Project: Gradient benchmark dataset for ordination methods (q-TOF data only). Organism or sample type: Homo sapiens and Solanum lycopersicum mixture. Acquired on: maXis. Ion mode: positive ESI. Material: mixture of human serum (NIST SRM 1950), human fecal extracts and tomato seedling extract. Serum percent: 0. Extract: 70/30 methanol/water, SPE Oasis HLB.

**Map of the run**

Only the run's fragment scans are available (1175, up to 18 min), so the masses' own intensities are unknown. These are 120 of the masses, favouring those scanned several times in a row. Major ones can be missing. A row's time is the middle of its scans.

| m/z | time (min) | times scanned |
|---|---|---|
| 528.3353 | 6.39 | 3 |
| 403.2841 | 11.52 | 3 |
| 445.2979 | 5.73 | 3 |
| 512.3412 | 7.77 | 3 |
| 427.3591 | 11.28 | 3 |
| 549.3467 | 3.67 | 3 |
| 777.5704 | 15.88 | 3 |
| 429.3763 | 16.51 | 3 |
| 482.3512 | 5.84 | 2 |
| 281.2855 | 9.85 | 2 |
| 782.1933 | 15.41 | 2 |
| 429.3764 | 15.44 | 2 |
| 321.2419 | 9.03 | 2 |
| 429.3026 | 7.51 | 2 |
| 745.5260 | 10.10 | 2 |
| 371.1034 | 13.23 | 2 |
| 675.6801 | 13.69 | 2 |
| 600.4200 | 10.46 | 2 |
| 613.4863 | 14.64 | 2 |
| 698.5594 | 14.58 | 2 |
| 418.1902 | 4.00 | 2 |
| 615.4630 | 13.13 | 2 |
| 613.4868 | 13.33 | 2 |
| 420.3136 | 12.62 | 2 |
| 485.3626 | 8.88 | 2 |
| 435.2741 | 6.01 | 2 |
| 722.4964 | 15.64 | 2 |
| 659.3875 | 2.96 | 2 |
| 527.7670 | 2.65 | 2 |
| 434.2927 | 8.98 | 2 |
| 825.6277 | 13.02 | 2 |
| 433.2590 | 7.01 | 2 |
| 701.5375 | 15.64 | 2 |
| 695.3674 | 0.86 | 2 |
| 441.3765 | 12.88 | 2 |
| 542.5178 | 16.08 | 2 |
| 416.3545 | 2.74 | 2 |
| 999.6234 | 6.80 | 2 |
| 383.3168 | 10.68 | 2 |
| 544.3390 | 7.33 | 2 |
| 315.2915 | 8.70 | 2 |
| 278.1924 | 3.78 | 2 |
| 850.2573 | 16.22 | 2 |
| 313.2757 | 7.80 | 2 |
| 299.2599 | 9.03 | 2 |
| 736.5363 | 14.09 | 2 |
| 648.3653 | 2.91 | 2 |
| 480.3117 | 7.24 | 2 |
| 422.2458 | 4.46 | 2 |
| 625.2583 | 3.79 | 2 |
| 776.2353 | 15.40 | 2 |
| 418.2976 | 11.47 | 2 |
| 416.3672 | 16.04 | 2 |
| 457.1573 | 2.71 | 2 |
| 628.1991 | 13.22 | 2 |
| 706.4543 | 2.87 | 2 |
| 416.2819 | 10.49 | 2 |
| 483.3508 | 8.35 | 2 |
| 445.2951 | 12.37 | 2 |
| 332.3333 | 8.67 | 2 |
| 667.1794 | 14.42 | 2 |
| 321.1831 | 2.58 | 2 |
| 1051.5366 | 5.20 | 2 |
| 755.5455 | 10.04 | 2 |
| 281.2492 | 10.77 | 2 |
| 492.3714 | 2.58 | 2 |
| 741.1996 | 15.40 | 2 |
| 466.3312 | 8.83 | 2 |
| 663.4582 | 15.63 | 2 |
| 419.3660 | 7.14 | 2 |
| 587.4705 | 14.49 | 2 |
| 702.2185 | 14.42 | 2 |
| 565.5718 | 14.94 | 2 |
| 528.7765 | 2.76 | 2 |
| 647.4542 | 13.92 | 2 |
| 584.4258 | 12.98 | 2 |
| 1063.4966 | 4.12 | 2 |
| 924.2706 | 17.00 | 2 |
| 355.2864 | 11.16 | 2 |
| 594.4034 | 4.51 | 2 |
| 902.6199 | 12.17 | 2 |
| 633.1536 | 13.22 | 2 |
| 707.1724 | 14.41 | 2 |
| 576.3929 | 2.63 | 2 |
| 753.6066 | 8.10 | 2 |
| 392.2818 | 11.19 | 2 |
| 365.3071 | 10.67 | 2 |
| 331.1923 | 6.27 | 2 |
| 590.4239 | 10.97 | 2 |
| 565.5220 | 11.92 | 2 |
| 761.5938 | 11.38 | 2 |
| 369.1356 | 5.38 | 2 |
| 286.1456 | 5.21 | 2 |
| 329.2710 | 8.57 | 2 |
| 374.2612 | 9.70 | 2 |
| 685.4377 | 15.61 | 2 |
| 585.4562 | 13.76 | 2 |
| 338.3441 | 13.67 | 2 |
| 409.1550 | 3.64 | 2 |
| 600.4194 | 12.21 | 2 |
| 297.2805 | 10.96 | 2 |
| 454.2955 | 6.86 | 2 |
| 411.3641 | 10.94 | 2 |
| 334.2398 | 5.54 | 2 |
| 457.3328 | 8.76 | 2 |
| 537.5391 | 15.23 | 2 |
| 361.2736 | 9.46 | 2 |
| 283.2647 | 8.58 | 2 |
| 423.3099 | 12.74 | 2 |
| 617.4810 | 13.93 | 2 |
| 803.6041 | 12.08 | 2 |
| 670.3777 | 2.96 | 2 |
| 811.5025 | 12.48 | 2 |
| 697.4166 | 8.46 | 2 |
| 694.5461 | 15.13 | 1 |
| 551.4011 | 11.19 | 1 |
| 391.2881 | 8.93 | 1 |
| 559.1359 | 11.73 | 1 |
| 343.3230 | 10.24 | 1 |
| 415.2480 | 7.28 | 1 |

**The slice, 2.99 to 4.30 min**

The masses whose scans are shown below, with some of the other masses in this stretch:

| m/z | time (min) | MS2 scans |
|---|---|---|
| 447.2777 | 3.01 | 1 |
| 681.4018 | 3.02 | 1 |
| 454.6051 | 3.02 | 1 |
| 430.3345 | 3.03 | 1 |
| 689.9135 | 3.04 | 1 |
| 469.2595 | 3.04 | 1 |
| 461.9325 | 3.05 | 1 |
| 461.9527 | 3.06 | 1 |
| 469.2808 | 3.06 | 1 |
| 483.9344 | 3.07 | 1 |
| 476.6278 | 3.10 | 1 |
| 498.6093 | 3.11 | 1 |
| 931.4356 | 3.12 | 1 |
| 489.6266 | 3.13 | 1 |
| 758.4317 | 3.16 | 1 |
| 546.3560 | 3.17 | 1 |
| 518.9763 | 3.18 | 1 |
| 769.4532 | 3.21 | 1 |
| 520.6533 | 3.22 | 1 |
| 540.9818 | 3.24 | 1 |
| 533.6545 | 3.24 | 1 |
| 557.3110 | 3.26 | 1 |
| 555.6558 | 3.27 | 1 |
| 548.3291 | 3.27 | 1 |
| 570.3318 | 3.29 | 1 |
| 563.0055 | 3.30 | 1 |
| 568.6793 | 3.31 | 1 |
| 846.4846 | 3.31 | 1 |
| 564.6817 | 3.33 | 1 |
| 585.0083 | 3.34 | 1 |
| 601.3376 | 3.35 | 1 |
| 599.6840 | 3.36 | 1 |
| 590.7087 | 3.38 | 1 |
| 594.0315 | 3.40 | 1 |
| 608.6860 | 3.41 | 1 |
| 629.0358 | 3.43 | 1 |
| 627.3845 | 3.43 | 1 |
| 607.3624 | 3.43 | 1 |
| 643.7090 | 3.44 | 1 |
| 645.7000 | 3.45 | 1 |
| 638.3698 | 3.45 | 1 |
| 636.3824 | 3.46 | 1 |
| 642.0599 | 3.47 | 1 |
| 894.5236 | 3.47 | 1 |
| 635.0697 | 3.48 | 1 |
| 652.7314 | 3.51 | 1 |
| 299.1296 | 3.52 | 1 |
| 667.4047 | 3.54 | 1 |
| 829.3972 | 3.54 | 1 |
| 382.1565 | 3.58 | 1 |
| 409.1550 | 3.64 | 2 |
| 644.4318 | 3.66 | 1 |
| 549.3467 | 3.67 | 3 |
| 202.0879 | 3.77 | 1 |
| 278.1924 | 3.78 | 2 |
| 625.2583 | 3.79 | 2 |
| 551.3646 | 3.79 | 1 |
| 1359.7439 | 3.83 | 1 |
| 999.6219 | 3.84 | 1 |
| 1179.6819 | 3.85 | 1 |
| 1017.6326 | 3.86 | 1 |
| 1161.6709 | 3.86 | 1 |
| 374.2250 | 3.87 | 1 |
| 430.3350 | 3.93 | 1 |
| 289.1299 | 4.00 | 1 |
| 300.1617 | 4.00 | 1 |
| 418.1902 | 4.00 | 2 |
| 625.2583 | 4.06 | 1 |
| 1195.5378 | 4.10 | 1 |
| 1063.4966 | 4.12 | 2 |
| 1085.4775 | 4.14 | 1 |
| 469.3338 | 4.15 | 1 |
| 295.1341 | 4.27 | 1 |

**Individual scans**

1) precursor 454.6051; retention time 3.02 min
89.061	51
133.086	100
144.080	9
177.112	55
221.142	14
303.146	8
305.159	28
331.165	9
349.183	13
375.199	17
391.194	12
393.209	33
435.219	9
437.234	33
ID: Fragments with one fitting formula: 144.080 C10H10N+, 133.086 C6H13O3+, 89.061 C4H9O2+.

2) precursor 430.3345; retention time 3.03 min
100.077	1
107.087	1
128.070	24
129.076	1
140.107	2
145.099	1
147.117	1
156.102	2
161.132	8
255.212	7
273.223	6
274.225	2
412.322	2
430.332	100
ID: Composition C27H44NO3+; not identified further. Likely class: Steroids and steroid derivatives.
Assigned peaks: m/z 100.077 C5H10NO+; m/z 128.070 C6H10NO2+; m/z 140.107 C8H14NO+; m/z 147.117 C11H15+; m/z 156.102 C8H14NO2+; m/z 161.132 C12H17+; m/z 255.212 C19H27+; m/z 273.223 C19H29O+; m/z 412.322 C27H42NO2+ (loss of H2O); m/z 430.332 precursor

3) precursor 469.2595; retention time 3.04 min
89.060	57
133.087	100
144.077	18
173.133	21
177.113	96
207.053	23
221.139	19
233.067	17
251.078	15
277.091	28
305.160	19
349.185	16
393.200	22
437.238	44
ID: Fragments with one fitting formula: 173.133 C13H17+, 144.077 C5H10N3O2+, 133.087 C6H13O3+, 89.060 C4H9O2+.

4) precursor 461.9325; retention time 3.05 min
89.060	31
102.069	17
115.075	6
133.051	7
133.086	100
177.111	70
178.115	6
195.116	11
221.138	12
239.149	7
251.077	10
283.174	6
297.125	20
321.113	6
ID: Fragments with one fitting formula: 133.086 C6H13O3+, 89.060 C4H9O2+.

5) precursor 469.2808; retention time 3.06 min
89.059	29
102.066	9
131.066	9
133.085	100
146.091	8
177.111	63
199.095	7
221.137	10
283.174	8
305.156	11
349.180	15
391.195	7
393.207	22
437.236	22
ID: Fragments with one fitting formula: 89.059 C4H9O2+.

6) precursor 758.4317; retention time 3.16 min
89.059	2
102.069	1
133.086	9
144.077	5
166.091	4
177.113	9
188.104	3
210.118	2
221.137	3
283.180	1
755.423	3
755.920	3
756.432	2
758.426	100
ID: Fragments with one fitting formula: 133.086 C6H13O3+, 89.059 C4H9O2+.

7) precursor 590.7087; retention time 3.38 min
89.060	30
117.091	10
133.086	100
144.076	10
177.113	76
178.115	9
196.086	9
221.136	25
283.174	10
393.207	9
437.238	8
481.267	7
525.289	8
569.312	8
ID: Fragments with one fitting formula: 89.060 C4H9O2+.

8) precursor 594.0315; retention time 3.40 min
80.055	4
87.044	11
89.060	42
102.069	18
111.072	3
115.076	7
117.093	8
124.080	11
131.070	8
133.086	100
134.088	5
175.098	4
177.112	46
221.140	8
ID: Fragments with one fitting formula: 115.076 C6H11O2+, 89.060 C4H9O2+, 87.044 C4H7O2+.

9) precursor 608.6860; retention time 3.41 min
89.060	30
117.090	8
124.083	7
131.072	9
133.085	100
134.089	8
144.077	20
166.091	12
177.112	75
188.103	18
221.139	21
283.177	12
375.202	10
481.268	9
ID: Fragments with one fitting formula: 89.060 C4H9O2+.

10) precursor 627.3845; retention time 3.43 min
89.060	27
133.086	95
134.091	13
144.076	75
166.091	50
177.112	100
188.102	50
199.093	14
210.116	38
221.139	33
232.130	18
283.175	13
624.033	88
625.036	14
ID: Fragments with one fitting formula: 144.076 C5H10N3O2+, 133.086 C6H13O3+, 89.060 C4H9O2+.

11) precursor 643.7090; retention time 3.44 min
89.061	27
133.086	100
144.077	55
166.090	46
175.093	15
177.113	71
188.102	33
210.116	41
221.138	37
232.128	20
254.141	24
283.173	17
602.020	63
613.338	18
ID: Fragments with one fitting formula: 144.077 C5H10N3O2+, 133.086 C6H13O3+.

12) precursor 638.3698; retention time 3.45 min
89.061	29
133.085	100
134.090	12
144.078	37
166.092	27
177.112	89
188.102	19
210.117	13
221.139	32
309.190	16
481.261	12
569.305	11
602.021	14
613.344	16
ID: Unknown.

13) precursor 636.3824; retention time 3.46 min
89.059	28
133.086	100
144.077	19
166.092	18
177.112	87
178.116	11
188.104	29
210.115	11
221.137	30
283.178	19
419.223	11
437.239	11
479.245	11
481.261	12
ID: Best ion formula, uncertain: C27H58NO15+. This spectrum alone may not be enough to confirm it.
Assigned peaks: m/z 89.059 C4H9O2+; m/z 133.086 C6H13O3+; m/z 177.112 C8H17O4+; m/z 283.178 C15H25NO4+•
Structure candidates for C27H54O15 [M+NH4]+, most likely first: 6% O=C(O)CCOCCOCCOCCOCCOCCOCCOCCOCCOCCOCCOCCOCCO; 6% COC(=O)COCCOCCOCCOCCOCCOCCOCCOCCOCCOCCOCCOCCO; 88% none of these

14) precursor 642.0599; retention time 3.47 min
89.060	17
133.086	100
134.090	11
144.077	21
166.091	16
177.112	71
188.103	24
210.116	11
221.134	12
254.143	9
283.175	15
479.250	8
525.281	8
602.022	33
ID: Fragments with one fitting formula: 144.077 C5H10N3O2+, 133.086 C6H13O3+, 89.060 C4H9O2+.

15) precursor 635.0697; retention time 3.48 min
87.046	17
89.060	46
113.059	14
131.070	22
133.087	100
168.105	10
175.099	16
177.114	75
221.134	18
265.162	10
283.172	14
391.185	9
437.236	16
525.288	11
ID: Fragments with one fitting formula: 133.087 C6H13O3+, 89.060 C4H9O2+.

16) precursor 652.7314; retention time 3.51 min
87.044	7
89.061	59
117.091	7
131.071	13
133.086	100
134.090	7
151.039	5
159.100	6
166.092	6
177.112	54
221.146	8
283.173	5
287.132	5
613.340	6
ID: Fragments with one fitting formula: 131.071 C6H11O3+, 117.091 C6H13O2+, 89.061 C4H9O2+, 87.044 C4H7O2+.

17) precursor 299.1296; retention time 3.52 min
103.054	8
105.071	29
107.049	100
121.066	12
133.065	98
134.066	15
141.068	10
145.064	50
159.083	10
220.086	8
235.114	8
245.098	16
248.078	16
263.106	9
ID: [M+H]+ of C18H18O4. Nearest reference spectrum Enterolactone, O=C1OCC(Cc2cccc(O)c2)C1Cc1cccc(O)c1; the fit is partial, so an isomer is as likely.
Assigned peaks: m/z 105.071 C8H9+; m/z 107.049 C7H7O+; m/z 133.065 C9H9O+; m/z 145.064 C10H9O+; m/z 245.098 C18H13O+ (loss of 3 H2O); m/z 263.106 C18H15O2+ (loss of 2 H2O)

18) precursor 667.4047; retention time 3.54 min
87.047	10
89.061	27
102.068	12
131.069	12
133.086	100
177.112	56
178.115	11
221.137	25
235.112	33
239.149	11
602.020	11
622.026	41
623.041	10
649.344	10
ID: No annotation.

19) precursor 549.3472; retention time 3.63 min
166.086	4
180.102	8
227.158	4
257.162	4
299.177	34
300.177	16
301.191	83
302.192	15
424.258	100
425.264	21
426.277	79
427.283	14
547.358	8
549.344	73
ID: Likely formula C32H44N4O4 ([M+H]+, ion C32H45N4O4+).
Assigned peaks: m/z 166.086 C9H12NO2+; m/z 180.102 C10H14NO2+; m/z 299.177 C18H23N2O2+; m/z 301.191 C18H25N2O2+; m/z 424.258 C25H34N3O3+; m/z 426.277 C25H36N3O3+; m/z 549.344 precursor

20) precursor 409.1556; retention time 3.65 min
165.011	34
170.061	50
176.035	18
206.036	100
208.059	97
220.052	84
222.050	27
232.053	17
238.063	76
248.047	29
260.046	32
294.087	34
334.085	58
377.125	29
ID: amlodipine, CCOC(=O)C1=C(COCCN)NC(C)=C(C(=O)OC)C1c1ccccc1Cl; C20H25ClN2O5, [M+H]+. No standard was run.
Assigned peaks: m/z 165.011 C9H6ClO+; m/z 170.061 C11H8NO+; m/z 176.035 C9H6NO3+; m/z 206.036 C11H9ClNO+; m/z 220.052 C12H11ClNO+; m/z 232.053 C13H11ClNO+; m/z 238.063 C12H13ClNO2+; m/z 248.047 C13H11ClNO2+; m/z 260.046 C14H11ClNO2+; m/z 334.085 C17H17ClNO4+ (loss of C3H9NO); m/z 377.125 C19H22ClN2O4+ (loss of CH4O)
Structure candidates for C20H25ClN2O5 [M+H]+, most likely first: 97% amlodipine, CCOC(=O)C1=C(COCCN)NC(C)=C(C(=O)OC)C1c1ccccc1Cl; 3% none of these

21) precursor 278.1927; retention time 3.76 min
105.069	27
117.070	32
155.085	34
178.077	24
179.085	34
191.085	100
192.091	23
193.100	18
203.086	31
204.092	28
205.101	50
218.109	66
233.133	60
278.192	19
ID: Composition C20H24N+; not identified further. Likely class: Dibenzocycloheptenes.
Assigned peaks: m/z 105.069 C8H9+; m/z 117.070 C9H9+; m/z 155.085 C12H11+; m/z 178.077 C14H10+•; m/z 179.085 C14H11+ (loss of C6H13N); m/z 191.085 C15H11+ (loss of C5H13N); m/z 205.101 C16H13+ (loss of C4H11N); m/z 218.109 C17H14+•; m/z 233.133 C18H17+ (loss of C2H7N); m/z 278.192 precursor

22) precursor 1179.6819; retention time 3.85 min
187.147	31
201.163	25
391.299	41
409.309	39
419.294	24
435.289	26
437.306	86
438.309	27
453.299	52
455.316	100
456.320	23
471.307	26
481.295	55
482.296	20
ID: Unassigned.

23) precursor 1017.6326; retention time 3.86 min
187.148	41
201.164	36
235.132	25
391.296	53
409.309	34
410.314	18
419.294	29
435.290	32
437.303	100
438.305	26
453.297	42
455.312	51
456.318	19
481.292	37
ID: No annotation.

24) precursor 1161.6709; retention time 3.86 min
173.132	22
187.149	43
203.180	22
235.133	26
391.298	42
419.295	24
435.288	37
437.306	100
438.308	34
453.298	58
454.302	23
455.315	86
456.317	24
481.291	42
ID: Fragments with one fitting formula: 173.132 C13H17+.

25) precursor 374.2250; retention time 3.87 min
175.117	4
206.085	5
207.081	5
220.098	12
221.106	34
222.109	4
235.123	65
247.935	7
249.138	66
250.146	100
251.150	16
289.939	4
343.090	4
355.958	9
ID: Tentative formulas, best first: C24H28N3O+, score 0.36.

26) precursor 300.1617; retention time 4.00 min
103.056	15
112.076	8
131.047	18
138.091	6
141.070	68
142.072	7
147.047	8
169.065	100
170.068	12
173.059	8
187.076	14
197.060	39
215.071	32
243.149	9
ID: Composition C18H22NO3+; not identified further.
Assigned peaks: m/z 112.076 C6H10NO+; m/z 138.091 C8H12NO+; m/z 141.070 C11H9+; m/z 169.065 C12H9O+; m/z 187.076 C12H11O2+; m/z 197.060 C13H9O2+; m/z 215.071 C13H11O3+ (loss of C5H11N)

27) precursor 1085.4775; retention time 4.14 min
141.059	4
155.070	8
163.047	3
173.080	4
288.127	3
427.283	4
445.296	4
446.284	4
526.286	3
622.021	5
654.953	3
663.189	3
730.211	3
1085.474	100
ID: Likely formula C50H78O24 ([M+Na]+, ion C50H78NaO24+). This ion alone may not settle the call.
Assigned peaks: m/z 155.070 C8H11O3+; m/z 445.296 C27H41O5+; m/z 663.189 C29H36NaO16+; m/z 730.211 C26H43NaO22+•; m/z 1085.474 precursor

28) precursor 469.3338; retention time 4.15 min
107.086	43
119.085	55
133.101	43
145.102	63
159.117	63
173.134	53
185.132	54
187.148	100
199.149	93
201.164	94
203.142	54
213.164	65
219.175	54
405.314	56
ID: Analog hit: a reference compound | C=C(C)C1CCC2(C(=O)O)CCC3(C)C(CCC4C5(C)CCC(=O)C(C)(C)C5C(O)CC43C)C12 | [M+H]+ | delta -2.0157 | -H2. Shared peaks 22, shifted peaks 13. So [M+H]+ of C30H44O4. Reads as two fewer hydrogens (one more ring or double bond). Treat the relationship as a lead only.
Assigned peaks: m/z 107.086 C8H11+; m/z 119.085 C9H11+; m/z 133.101 C10H13+; m/z 145.102 C11H13+; m/z 159.117 C12H15+; m/z 185.132 C14H17+; m/z 187.148 C14H19+; m/z 199.149 C15H19+; m/z 201.164 C15H21+; m/z 203.142 C14H19O+; m/z 213.164 C16H21+; m/z 219.175 C15H23O+; m/z 405.314 C29H41O+ (loss of CH2O2 + H2O)

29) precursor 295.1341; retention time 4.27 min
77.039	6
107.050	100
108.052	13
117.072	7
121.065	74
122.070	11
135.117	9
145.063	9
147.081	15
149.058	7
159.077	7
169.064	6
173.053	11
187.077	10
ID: Fragments with one fitting formula: 135.117 C10H15+, 121.065 C8H9O+, 107.050 C7H7O+, 77.039 C6H5+.

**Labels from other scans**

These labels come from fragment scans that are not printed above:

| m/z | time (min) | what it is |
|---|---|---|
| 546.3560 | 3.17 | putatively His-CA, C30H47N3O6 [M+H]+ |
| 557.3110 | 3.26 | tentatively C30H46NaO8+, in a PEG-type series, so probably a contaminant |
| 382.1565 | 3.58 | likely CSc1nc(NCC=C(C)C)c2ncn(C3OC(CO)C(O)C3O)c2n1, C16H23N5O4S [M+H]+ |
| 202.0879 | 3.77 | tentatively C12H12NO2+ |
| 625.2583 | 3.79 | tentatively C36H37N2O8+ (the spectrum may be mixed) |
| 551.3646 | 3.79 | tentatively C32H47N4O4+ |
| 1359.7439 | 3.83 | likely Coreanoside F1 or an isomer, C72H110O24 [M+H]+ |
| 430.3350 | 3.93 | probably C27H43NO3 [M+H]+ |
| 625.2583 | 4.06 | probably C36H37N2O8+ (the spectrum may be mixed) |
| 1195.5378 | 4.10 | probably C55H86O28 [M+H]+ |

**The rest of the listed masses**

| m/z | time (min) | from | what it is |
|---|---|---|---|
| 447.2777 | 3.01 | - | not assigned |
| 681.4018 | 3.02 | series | likely a PEG-type polymer or detergent, in a series with steps of C2H4O |
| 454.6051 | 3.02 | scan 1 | not assigned |
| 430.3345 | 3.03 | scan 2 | C27H44NO3+ |
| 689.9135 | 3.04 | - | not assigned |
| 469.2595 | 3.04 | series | likely a PEG-type polymer or detergent, in a series with steps of C2H4O |
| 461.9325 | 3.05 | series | likely a PEG-type polymer or detergent, in a series with steps of C2H4O |
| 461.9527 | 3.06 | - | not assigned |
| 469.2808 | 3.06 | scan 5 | not assigned |
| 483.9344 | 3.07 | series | likely a PEG-type polymer or detergent, in a series with steps of C2H4O |
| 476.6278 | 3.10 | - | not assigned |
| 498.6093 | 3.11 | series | likely a PEG-type polymer or detergent, in a series with steps of C2H4O |
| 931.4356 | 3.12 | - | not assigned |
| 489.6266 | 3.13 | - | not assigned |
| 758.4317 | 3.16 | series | likely a PEG-type polymer or detergent, in a series with steps of C2H4O |
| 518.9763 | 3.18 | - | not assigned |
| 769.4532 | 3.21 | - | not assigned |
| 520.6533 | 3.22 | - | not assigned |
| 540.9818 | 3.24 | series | likely a PEG-type polymer or detergent, in a series with steps of C2H4O |
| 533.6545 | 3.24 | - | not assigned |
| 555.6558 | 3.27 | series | likely a PEG-type polymer or detergent, in a series with steps of C2H4O |
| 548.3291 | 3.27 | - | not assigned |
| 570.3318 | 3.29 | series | likely a PEG-type polymer or detergent, in a series with steps of C2H4O |
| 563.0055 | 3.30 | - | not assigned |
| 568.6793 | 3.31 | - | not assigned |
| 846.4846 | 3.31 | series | likely a PEG-type polymer or detergent, in a series with steps of C2H4O |
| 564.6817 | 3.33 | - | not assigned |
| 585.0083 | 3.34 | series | likely a PEG-type polymer or detergent, in a series with steps of C2H4O |
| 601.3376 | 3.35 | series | likely a PEG-type polymer or detergent, in a series with steps of C2H4O |
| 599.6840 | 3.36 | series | likely a PEG-type polymer or detergent, in a series with steps of C2H4O |
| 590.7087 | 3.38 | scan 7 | not assigned |
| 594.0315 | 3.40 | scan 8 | not assigned |
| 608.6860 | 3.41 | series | likely a PEG-type polymer or detergent, in a series with steps of C2H4O |
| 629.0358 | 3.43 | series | likely a PEG-type polymer or detergent, in a series with steps of C2H4O |
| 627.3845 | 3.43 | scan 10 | not assigned |
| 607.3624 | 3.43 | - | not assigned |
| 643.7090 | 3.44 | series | likely a PEG-type polymer or detergent, in a series with steps of C2H4O |
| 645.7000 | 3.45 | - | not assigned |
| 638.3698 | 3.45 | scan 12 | not assigned |
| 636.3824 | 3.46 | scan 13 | tentatively C27H58NO15+ |
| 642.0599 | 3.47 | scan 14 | not assigned |
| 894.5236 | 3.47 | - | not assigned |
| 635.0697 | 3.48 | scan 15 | not assigned |
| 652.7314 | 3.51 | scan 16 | not assigned |
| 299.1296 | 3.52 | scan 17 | tentatively Enterolactone or an isomer, C18H18O4 [M+H]+ |
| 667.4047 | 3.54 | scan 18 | not assigned |
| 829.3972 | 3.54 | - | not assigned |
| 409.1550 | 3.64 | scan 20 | amlodipine, C20H25ClN2O5 [M+H]+ |
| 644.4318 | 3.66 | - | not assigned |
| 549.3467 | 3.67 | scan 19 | probably C32H44N4O4 [M+H]+ |
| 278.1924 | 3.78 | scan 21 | C20H24N+ |
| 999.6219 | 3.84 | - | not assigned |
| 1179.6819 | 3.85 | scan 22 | not assigned |
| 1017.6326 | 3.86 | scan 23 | not assigned |
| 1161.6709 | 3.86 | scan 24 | not assigned |
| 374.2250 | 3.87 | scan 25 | not assigned |
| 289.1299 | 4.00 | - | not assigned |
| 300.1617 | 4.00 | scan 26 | C18H22NO3+ |
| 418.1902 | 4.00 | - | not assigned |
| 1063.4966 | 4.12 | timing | probably [M+H]+ of the molecule that gives 1085.4775 (C50H78O24) |
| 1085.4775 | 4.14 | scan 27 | probably C50H78O24 [M+Na]+ |
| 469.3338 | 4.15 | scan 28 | probably C30H44O4 [M+H]+ |
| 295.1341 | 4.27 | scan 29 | not assigned |

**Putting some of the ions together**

- At 4.14 min, 2 masses probably come from one molecule, C50H78O24: 1085.4775 [M+Na]+ and 1063.4966 [M+H]+.